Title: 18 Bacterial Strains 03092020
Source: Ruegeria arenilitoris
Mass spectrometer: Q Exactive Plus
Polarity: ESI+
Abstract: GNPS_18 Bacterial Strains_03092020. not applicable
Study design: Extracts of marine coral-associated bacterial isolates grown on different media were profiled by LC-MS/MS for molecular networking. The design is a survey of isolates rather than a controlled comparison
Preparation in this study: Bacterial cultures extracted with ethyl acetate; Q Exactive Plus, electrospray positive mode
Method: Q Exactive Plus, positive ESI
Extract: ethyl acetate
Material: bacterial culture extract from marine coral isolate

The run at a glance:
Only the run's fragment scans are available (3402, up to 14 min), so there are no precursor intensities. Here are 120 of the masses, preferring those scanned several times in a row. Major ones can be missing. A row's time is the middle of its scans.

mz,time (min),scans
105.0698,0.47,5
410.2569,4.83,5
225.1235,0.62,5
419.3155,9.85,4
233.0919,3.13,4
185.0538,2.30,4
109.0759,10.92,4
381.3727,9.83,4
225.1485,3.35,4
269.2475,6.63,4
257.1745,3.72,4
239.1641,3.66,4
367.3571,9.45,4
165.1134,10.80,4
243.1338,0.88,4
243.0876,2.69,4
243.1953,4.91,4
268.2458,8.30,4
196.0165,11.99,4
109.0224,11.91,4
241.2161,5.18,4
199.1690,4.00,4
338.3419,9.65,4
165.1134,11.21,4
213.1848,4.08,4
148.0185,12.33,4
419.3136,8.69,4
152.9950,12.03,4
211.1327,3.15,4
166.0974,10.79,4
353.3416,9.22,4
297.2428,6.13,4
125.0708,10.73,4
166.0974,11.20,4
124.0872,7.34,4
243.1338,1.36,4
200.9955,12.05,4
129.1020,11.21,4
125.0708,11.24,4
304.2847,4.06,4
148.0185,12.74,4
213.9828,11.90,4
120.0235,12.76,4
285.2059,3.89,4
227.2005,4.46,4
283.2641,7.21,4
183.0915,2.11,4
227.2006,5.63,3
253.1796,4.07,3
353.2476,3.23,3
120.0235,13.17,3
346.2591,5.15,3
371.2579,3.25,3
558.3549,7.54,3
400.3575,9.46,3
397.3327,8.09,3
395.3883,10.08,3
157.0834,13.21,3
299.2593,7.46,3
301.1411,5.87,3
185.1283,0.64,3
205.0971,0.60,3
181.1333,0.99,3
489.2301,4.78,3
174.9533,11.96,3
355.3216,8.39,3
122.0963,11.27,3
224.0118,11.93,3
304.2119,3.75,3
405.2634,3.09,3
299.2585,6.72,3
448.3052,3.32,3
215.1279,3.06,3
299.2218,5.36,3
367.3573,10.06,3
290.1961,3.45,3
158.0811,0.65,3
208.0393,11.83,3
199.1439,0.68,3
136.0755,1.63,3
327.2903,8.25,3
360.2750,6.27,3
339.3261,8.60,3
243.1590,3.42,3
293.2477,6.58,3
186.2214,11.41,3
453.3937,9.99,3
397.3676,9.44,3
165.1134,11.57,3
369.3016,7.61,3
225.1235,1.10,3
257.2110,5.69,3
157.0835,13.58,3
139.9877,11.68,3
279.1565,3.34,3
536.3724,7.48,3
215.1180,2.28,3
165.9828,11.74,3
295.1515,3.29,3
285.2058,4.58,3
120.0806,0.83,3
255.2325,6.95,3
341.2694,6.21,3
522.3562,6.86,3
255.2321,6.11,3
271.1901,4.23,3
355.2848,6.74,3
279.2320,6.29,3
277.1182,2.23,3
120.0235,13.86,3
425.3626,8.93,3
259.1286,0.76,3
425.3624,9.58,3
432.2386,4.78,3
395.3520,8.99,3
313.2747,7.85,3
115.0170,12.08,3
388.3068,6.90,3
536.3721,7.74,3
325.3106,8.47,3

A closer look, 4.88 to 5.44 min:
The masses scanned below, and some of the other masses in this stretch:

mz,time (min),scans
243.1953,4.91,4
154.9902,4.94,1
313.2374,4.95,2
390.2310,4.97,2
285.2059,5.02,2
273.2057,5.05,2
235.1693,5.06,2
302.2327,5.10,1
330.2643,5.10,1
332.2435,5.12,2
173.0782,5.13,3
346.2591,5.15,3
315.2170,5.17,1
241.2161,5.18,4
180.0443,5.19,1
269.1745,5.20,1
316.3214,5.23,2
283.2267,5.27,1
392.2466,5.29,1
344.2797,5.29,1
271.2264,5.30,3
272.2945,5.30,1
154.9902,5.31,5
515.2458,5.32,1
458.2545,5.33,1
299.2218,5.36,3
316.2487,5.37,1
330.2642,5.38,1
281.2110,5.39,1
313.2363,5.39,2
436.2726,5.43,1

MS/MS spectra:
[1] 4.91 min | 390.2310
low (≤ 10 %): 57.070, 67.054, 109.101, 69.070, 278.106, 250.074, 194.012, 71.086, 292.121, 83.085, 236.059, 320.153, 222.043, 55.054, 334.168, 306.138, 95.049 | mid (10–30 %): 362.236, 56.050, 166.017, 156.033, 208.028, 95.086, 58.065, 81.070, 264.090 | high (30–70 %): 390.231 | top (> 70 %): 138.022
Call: Ion formula probably C19H36NO5S+. (p = 0.69).
Peaks: 56.050 C3H6N+ | 57.070 C4H9+ | 58.065 C3H8N+ | 67.054 C5H7+ | 69.070 C5H9+ | 71.086 C5H11+ | 81.070 C6H9+ | 83.085 C6H11+ | 95.086 C7H11+ | 109.101 C8H13+ | 138.022 C3H8NO3S+ | 156.033 C3H10NO4S+ | 166.017 C4H8NO4S+ | 194.012 C5H8NO5S+ | 208.028 C6H10NO5S+ | 222.043 C7H12NO5S+ | 236.059 C8H14NO5S+ | 250.074 C9H16NO5S+ | 264.090 C10H18NO5S+ | 278.106 C11H20NO5S+ | 292.121 C12H22NO5S+ | 320.153 C14H26NO5S+ | 362.236 C18H36NO4S+ | 390.231 precursor

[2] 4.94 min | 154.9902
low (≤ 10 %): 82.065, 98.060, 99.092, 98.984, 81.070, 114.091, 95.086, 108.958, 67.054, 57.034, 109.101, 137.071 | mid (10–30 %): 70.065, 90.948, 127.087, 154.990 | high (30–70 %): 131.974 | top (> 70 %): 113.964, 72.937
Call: Probably not a sample metabolite as such: iron adduct ion, FeC4H7N2O+. (p = 0.95)

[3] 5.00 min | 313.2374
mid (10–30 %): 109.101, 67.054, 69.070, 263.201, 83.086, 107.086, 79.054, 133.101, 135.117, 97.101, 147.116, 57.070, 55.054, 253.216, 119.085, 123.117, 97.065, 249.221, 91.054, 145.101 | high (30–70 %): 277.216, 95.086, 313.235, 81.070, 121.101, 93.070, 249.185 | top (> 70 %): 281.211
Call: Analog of FA 18:1;O2; mass difference -2.0157, -H2. Formula C18H32O4, [M+H]+. The link is tentative.
Peaks: 55.054 C4H7+ | 57.070 C4H9+ | 67.054 C5H7+ | 69.070 C5H9+ | 79.054 C6H7+ | 81.070 C6H9+ | 83.086 C6H11+ | 91.054 C7H7+ | 93.070 C7H9+ | 95.086 C7H11+ | 97.065 C6H9O+ | 97.101 C7H13+ | 107.086 C8H11+ | 109.101 C8H13+ | 119.085 C9H11+ | 121.101 C9H13+ | 123.117 C9H15+ | 133.101 C10H13+ | 135.117 C10H15+ | 145.101 C11H13+ | 147.116 C11H15+ | 277.216 C18H29O2+ | 313.235 precursor

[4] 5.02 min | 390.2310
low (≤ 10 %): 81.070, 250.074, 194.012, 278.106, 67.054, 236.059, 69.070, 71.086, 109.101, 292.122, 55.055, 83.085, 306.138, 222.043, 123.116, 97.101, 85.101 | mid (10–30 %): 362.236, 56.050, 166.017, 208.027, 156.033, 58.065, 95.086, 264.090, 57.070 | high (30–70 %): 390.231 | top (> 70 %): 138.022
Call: Ion formula probably C19H36NO5S+. (p = 0.69).
Peaks: 55.055 C4H7+ | 56.050 C3H6N+ | 57.070 C4H9+ | 58.065 C3H8N+ | 67.054 C5H7+ | 69.070 C5H9+ | 71.086 C5H11+ | 81.070 C6H9+ | 83.085 C6H11+ | 95.086 C7H11+ | 109.101 C8H13+ | 138.022 C3H8NO3S+ | 156.033 C3H10NO4S+ | 166.017 C4H8NO4S+ | 194.012 C5H8NO5S+ | 208.027 C6H10NO5S+ | 236.059 C8H14NO5S+ | 250.074 C9H16NO5S+ | 264.090 C10H18NO5S+ | 278.106 C11H20NO5S+ | 292.122 C12H22NO5S+ | 362.236 C18H36NO4S+ | 390.231 precursor

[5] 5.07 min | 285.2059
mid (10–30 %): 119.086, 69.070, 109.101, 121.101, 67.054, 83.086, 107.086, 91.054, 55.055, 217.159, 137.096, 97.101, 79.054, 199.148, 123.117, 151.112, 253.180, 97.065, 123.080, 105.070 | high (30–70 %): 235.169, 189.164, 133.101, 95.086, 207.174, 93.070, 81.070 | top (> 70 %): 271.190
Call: Likely formula C16H28O4 ([M+H]+, ion C16H29O4+). (p = 0.90).
Peaks: 55.055 C4H7+ | 67.054 C5H7+ | 69.070 C5H9+ | 79.054 C6H7+ | 81.070 C6H9+ | 83.086 C6H11+ | 91.054 C7H7+ | 93.070 C7H9+ | 95.086 C7H11+ | 97.065 C6H9O+ | 97.101 C7H13+ | 105.070 C8H9+ | 107.086 C8H11+ | 109.101 C8H13+ | 119.086 C9H11+ | 121.101 C9H13+ | 123.080 C8H11O+ | 123.117 C9H15+ | 133.101 C10H13+ | 137.096 C9H13O+ | 151.112 C10H15O+ | 189.164 C14H21+ | 199.148 C15H19+ | 207.174 C14H23O+ | 217.159 C15H21O+ | 235.169 C15H23O2+ | 253.180 C15H25O3+ | 271.190 C15H27O4+

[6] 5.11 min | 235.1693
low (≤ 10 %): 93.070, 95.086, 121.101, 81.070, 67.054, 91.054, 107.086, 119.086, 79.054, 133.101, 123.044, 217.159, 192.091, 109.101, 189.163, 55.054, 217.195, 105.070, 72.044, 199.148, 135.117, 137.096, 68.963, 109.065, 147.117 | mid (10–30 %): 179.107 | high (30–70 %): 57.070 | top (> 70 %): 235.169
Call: The ion is C15H23O2+. (p = 1.00).
Peaks: 55.054 C4H7+ | 57.070 C4H9+ | 67.054 C5H7+ | 79.054 C6H7+ | 81.070 C6H9+ | 91.054 C7H7+ | 93.070 C7H9+ | 95.086 C7H11+ | 107.086 C8H11+ | 109.101 C8H13+ | 119.086 C9H11+ | 121.101 C9H13+ | 123.044 C7H7O2+ | 133.101 C10H13+ | 179.107 C11H15O2+ | 189.163 C14H21+ | 217.159 C15H21O+ | 235.169 precursor

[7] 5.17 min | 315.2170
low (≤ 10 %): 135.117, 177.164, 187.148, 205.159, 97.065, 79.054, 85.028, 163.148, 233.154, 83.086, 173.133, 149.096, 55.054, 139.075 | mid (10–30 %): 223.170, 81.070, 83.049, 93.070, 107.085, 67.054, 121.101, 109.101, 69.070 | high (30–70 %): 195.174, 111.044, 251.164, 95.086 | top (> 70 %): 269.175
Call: Likely formula C17H30O5 ([M+H]+, ion C17H31O5+). (p = 0.87).
Peaks: 55.054 C4H7+ | 67.054 C5H7+ | 69.070 C5H9+ | 79.054 C6H7+ | 81.070 C6H9+ | 83.049 C5H7O+ | 83.086 C6H11+ | 85.028 C4H5O2+ | 93.070 C7H9+ | 95.086 C7H11+ | 97.065 C6H9O+ | 107.085 C8H11+ | 109.101 C8H13+ | 111.044 C6H7O2+ | 121.101 C9H13+ | 135.117 C10H15+ | 139.075 C8H11O2+ | 149.096 C10H13O+ | 163.148 C12H19+ | 173.133 C13H17+ | 177.164 C13H21+ | 187.148 C14H19+ | 195.174 C13H23O+ | 205.159 C14H21O+ | 223.170 C14H23O2+ | 233.154 C15H21O2+ | 251.164 C15H23O3+ | 269.175 C15H25O4+

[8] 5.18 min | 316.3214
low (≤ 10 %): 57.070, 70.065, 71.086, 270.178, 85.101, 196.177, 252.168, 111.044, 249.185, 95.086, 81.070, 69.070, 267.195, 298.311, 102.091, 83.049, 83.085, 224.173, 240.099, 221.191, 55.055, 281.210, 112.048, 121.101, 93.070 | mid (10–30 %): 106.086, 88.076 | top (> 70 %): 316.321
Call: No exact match. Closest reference: 2,2'-(Tetradecylimino)diethanol, CCCCCCCCCCCCCCN(CCO)CCO ([M+H]+ 302.3054), shifted by +14.0157 (+CH2). Ion C19H42NO2+, neutral C19H41NO2. The scaffold is a hypothesis.
Peaks: 55.055 C4H7+ | 57.070 C4H9+ | 69.070 C5H9+ | 70.065 C4H8N+ | 71.086 C5H11+ | 83.085 C6H11+ | 85.101 C6H13+ | 88.076 C4H10NO+ | 102.091 C5H12NO+ | 106.086 C4H12NO2+ | 298.311 C19H40NO+ | 316.321 precursor

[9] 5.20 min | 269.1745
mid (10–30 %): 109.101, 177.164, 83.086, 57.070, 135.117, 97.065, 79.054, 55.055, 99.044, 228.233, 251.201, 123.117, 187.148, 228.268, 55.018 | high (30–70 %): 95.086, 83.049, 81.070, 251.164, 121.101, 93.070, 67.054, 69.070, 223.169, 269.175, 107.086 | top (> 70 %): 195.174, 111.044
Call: The ion is C15H25O4+. (p = 0.99).
Peaks: 55.018 C3H3O+ | 55.055 C4H7+ | 57.070 C4H9+ | 67.054 C5H7+ | 69.070 C5H9+ | 79.054 C6H7+ | 81.070 C6H9+ | 83.049 C5H7O+ | 83.086 C6H11+ | 93.070 C7H9+ | 95.086 C7H11+ | 97.065 C6H9O+ | 99.044 C5H7O2+ | 107.086 C8H11+ | 109.101 C8H13+ | 111.044 C6H7O2+ | 121.101 C9H13+ | 123.117 C9H15+ | 135.117 C10H15+ | 177.164 C13H21+ | 187.148 C14H19+ | 195.174 C13H23O+ | 223.169 C14H23O2+ | 251.164 C15H23O3+ | 269.175 precursor

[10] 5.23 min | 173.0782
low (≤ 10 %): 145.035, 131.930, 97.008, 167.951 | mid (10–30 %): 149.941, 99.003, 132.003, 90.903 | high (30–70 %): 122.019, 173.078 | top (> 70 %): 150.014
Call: Ion formula probably C6H14NaO4+. The call may need more than this one scan. Some main peaks are unassigned, so the spectrum may be mixed.

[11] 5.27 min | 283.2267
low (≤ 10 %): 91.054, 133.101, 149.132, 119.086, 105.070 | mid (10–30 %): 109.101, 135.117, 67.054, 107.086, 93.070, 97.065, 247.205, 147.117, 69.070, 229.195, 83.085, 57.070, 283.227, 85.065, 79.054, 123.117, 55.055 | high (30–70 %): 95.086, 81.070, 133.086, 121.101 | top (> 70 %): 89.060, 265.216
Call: The ion is C17H31O3+. (p = 0.97).
Peaks: 55.055 C4H7+ | 57.070 C4H9+ | 67.054 C5H7+ | 69.070 C5H9+ | 79.054 C6H7+ | 81.070 C6H9+ | 83.085 C6H11+ | 85.065 C5H9O+ | 91.054 C7H7+ | 93.070 C7H9+ | 95.086 C7H11+ | 97.065 C6H9O+ | 105.070 C8H9+ | 107.086 C8H11+ | 109.101 C8H13+ | 119.086 C9H11+ | 121.101 C9H13+ | 123.117 C9H15+ | 133.101 C10H13+ | 135.117 C10H15+ | 147.117 C11H15+ | 149.132 C11H17+ | 229.195 C17H25+ | 247.205 C17H27O+ | 265.216 C17H29O2+ | 283.227 precursor

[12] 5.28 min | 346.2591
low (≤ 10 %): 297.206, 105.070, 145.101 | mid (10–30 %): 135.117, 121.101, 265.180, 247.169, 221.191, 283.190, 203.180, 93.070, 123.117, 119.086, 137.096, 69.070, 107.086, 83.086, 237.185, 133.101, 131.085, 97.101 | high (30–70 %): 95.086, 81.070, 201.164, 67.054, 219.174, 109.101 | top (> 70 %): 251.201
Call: Likely formula C18H32O5 ([M+NH4]+, ion C18H36NO5+). (p = 0.96).
Peaks: 67.054 C5H7+ | 69.070 C5H9+ | 81.070 C6H9+ | 83.086 C6H11+ | 93.070 C7H9+ | 95.086 C7H11+ | 97.101 C7H13+ | 105.070 C8H9+ | 107.086 C8H11+ | 109.101 C8H13+ | 119.086 C9H11+ | 121.101 C9H13+ | 123.117 C9H15+ | 131.085 C10H11+ | 133.101 C10H13+ | 135.117 C10H15+ | 137.096 C9H13O+ | 145.101 C11H13+ | 201.164 C15H21+ | 203.180 C15H23+ | 219.174 C15H23O+ | 221.191 C15H25O+ | 237.185 C15H25O2+ | 247.169 C16H23O2+ | 251.201 C16H27O2+ | 265.180 C16H25O3+ | 283.190 C16H27O4+ | 297.206 C17H29O4+

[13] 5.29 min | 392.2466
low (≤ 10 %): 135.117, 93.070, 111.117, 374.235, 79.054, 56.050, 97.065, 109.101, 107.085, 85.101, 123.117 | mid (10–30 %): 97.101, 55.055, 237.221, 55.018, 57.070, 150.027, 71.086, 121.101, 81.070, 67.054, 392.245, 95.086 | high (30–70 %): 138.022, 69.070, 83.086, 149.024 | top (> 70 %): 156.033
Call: The ion is C19H38NO5S+. (p = 0.95).
Peaks: 55.018 C3H3O+ | 55.055 C4H7+ | 56.050 C3H6N+ | 57.070 C4H9+ | 67.054 C5H7+ | 69.070 C5H9+ | 71.086 C5H11+ | 79.054 C6H7+ | 81.070 C6H9+ | 83.086 C6H11+ | 93.070 C7H9+ | 95.086 C7H11+ | 97.065 C6H9O+ | 97.101 C7H13+ | 107.085 C8H11+ | 109.101 C8H13+ | 111.117 C8H15+ | 121.101 C9H13+ | 135.117 C10H15+ | 138.022 C3H8NO3S+ | 149.024 C8H5O3+ | 156.033 C3H10NO4S+ | 237.221 C16H29O+ | 374.235 C19H36NO4S+ | 392.245 precursor

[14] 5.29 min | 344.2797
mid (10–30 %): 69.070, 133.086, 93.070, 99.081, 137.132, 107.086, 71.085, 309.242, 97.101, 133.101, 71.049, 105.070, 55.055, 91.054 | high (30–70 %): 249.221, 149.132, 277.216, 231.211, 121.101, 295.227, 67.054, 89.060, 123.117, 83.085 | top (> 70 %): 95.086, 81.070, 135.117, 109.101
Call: Likely formula C19H34O4 ([M+NH4]+, ion C19H38NO4+). (p = 0.94).
Peaks: 55.055 C4H7+ | 67.054 C5H7+ | 69.070 C5H9+ | 71.049 C4H7O+ | 71.085 C5H11+ | 81.070 C6H9+ | 83.085 C6H11+ | 91.054 C7H7+ | 93.070 C7H9+ | 95.086 C7H11+ | 97.101 C7H13+ | 99.081 C6H11O+ | 105.070 C8H9+ | 107.086 C8H11+ | 109.101 C8H13+ | 121.101 C9H13+ | 123.117 C9H15+ | 133.101 C10H13+ | 135.117 C10H15+ | 137.132 C10H17+ | 149.132 C11H17+ | 231.211 C17H27+ | 249.221 C17H29O+ | 277.216 C18H29O2+ | 295.227 C18H31O3+ | 309.242 C19H33O3+

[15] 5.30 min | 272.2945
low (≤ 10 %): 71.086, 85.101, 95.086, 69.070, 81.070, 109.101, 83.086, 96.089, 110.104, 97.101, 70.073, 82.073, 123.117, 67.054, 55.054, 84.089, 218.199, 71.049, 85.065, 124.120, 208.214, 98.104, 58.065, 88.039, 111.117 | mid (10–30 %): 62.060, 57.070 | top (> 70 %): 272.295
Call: Likely formula C17H37NO ([M+H]+, ion C17H38NO+). (p = 0.94).
Peaks: 55.054 C4H7+ | 57.070 C4H9+ | 58.065 C3H8N+ | 62.060 C2H8NO+ | 67.054 C5H7+ | 69.070 C5H9+ | 71.049 C4H7O+ | 71.086 C5H11+ | 81.070 C6H9+ | 83.086 C6H11+ | 85.065 C5H9O+ | 85.101 C6H13+ | 95.086 C7H11+ | 97.101 C7H13+ | 109.101 C8H13+ | 111.117 C8H15+ | 123.117 C9H15+ | 272.295 precursor

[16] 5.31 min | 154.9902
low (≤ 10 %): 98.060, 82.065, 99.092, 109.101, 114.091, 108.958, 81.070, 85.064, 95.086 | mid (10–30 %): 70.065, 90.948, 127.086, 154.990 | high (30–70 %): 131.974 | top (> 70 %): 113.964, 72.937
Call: Probably not a sample metabolite as such: iron adduct ion, FeC4H7N2O+. (p = 0.95)

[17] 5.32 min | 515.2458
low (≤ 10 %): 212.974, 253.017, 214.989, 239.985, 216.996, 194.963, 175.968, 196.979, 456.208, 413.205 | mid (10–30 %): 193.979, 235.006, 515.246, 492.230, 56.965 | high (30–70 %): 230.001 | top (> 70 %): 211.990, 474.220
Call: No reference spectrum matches. Formula candidates: C32H36ClN2O2+ 0.13.

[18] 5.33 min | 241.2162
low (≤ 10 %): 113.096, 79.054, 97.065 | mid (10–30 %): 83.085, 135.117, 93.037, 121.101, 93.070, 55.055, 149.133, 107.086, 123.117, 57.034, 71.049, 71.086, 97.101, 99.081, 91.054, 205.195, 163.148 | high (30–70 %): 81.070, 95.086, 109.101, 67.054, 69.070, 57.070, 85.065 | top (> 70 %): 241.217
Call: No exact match. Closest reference: FA 18:1 ([M+H]+ 283.2632), shifted by -42.0470 (-C3H6). Likely C15H28O2, observed as [M+H]+. Most simply C3H6 fewer (shorter chain), position undetermined. Treat the relationship as a lead only.
Peaks: 55.055 C4H7+ | 57.034 C3H5O+ | 57.070 C4H9+ | 67.054 C5H7+ | 69.070 C5H9+ | 71.049 C4H7O+ | 71.086 C5H11+ | 79.054 C6H7+ | 81.070 C6H9+ | 83.085 C6H11+ | 85.065 C5H9O+ | 91.054 C7H7+ | 93.070 C7H9+ | 95.086 C7H11+ | 97.065 C6H9O+ | 97.101 C7H13+ | 99.081 C6H11O+ | 107.086 C8H11+ | 109.101 C8H13+ | 113.096 C7H13O+ | 121.101 C9H13+ | 123.117 C9H15+ | 163.148 C12H19+ | 205.195 C15H25+ | 241.217 precursor

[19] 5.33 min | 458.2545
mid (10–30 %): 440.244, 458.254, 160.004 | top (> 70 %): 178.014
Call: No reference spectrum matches. Formula candidates: C21H41NNaO6S+ 0.15. Precursor loses H2O to 440.244.

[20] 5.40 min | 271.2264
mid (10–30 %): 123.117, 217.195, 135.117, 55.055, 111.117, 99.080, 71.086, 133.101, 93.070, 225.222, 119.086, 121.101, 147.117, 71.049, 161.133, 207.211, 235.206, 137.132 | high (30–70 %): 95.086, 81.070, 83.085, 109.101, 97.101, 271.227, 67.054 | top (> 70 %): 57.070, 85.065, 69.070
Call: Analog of FA 16:1; mass difference +15.9949, +O. So [M+H]+ of C16H30O3. Likely change: an extra oxygen (hydroxylated or oxidized form). Treat the relationship as a lead only.
Peaks: 55.055 C4H7+ | 57.070 C4H9+ | 67.054 C5H7+ | 69.070 C5H9+ | 71.049 C4H7O+ | 71.086 C5H11+ | 81.070 C6H9+ | 83.085 C6H11+ | 85.065 C5H9O+ | 93.070 C7H9+ | 95.086 C7H11+ | 97.101 C7H13+ | 99.080 C6H11O+ | 109.101 C8H13+ | 111.117 C8H15+ | 121.101 C9H13+ | 123.117 C9H15+ | 135.117 C10H15+ | 137.132 C10H17+ | 271.227 precursor

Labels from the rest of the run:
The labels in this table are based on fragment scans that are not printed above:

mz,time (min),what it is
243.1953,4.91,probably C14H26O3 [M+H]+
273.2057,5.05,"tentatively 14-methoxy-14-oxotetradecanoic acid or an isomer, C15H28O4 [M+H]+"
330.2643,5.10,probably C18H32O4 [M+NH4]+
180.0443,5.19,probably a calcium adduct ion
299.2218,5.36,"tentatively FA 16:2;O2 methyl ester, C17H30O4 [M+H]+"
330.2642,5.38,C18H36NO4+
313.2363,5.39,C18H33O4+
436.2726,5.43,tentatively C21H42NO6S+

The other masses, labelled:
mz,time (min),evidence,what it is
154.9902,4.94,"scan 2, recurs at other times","probably an iron adduct ion (perhaps background, or a peak's tail)"
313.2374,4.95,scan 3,probably C18H32O4 [M+H]+
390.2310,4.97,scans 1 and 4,tentatively C19H36NO5S+
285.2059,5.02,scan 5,probably C16H28O4 [M+H]+
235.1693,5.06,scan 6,C15H23O2+
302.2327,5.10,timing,probably [M+NH4]+ of the molecule that gives 285.2059 (C16H28O4)
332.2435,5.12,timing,probably [M+NH4]+ of the molecule that gives 315.2170 (C17H30O5)
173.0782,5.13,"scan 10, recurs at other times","tentatively C6H14NaO4+ (the spectrum may be mixed) (perhaps background, or a peak's tail)"
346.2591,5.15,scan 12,probably C18H32O5 [M+NH4]+
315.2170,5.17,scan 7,probably C17H30O5 [M+H]+
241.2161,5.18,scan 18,probably C15H28O2 [M+H]+
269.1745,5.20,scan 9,C15H25O4+
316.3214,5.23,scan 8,probably C19H41NO2 [M+H]+
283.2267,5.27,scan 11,C17H31O3+
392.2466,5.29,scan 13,C19H38NO5S+
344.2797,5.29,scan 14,probably C19H34O4 [M+NH4]+
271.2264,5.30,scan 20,probably C16H30O3 [M+H]+
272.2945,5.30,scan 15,probably C17H37NO [M+H]+
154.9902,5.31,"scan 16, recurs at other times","probably an iron adduct ion (perhaps background, or a peak's tail)"
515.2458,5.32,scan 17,no label
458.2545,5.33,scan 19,no label
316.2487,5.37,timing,probably [M+NH4]+ of the molecule that gives 299.2218 (tentatively FA 16:2;O2 methyl ester)
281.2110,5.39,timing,probably [M+H-H2O]+ of the molecule that gives 299.2218 (tentatively FA 16:2;O2 methyl ester)

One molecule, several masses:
- At 5.02 min, 2 masses probably come from one molecule, C16H28O4: 285.2059 [M+H]+ and 302.2327 [M+NH4]+.
- At 5.17 min, 2 masses probably come from one molecule, C17H30O5: 315.2170 [M+H]+ and 332.2435 [M+NH4]+.
- At 5.36 min, 3 masses probably come from one molecule, tentatively FA 16:2;O2 methyl ester (C17H30O4): 299.2218 [M+H]+, 316.2487 [M+NH4]+ and 281.2110 [M+H-H2O]+.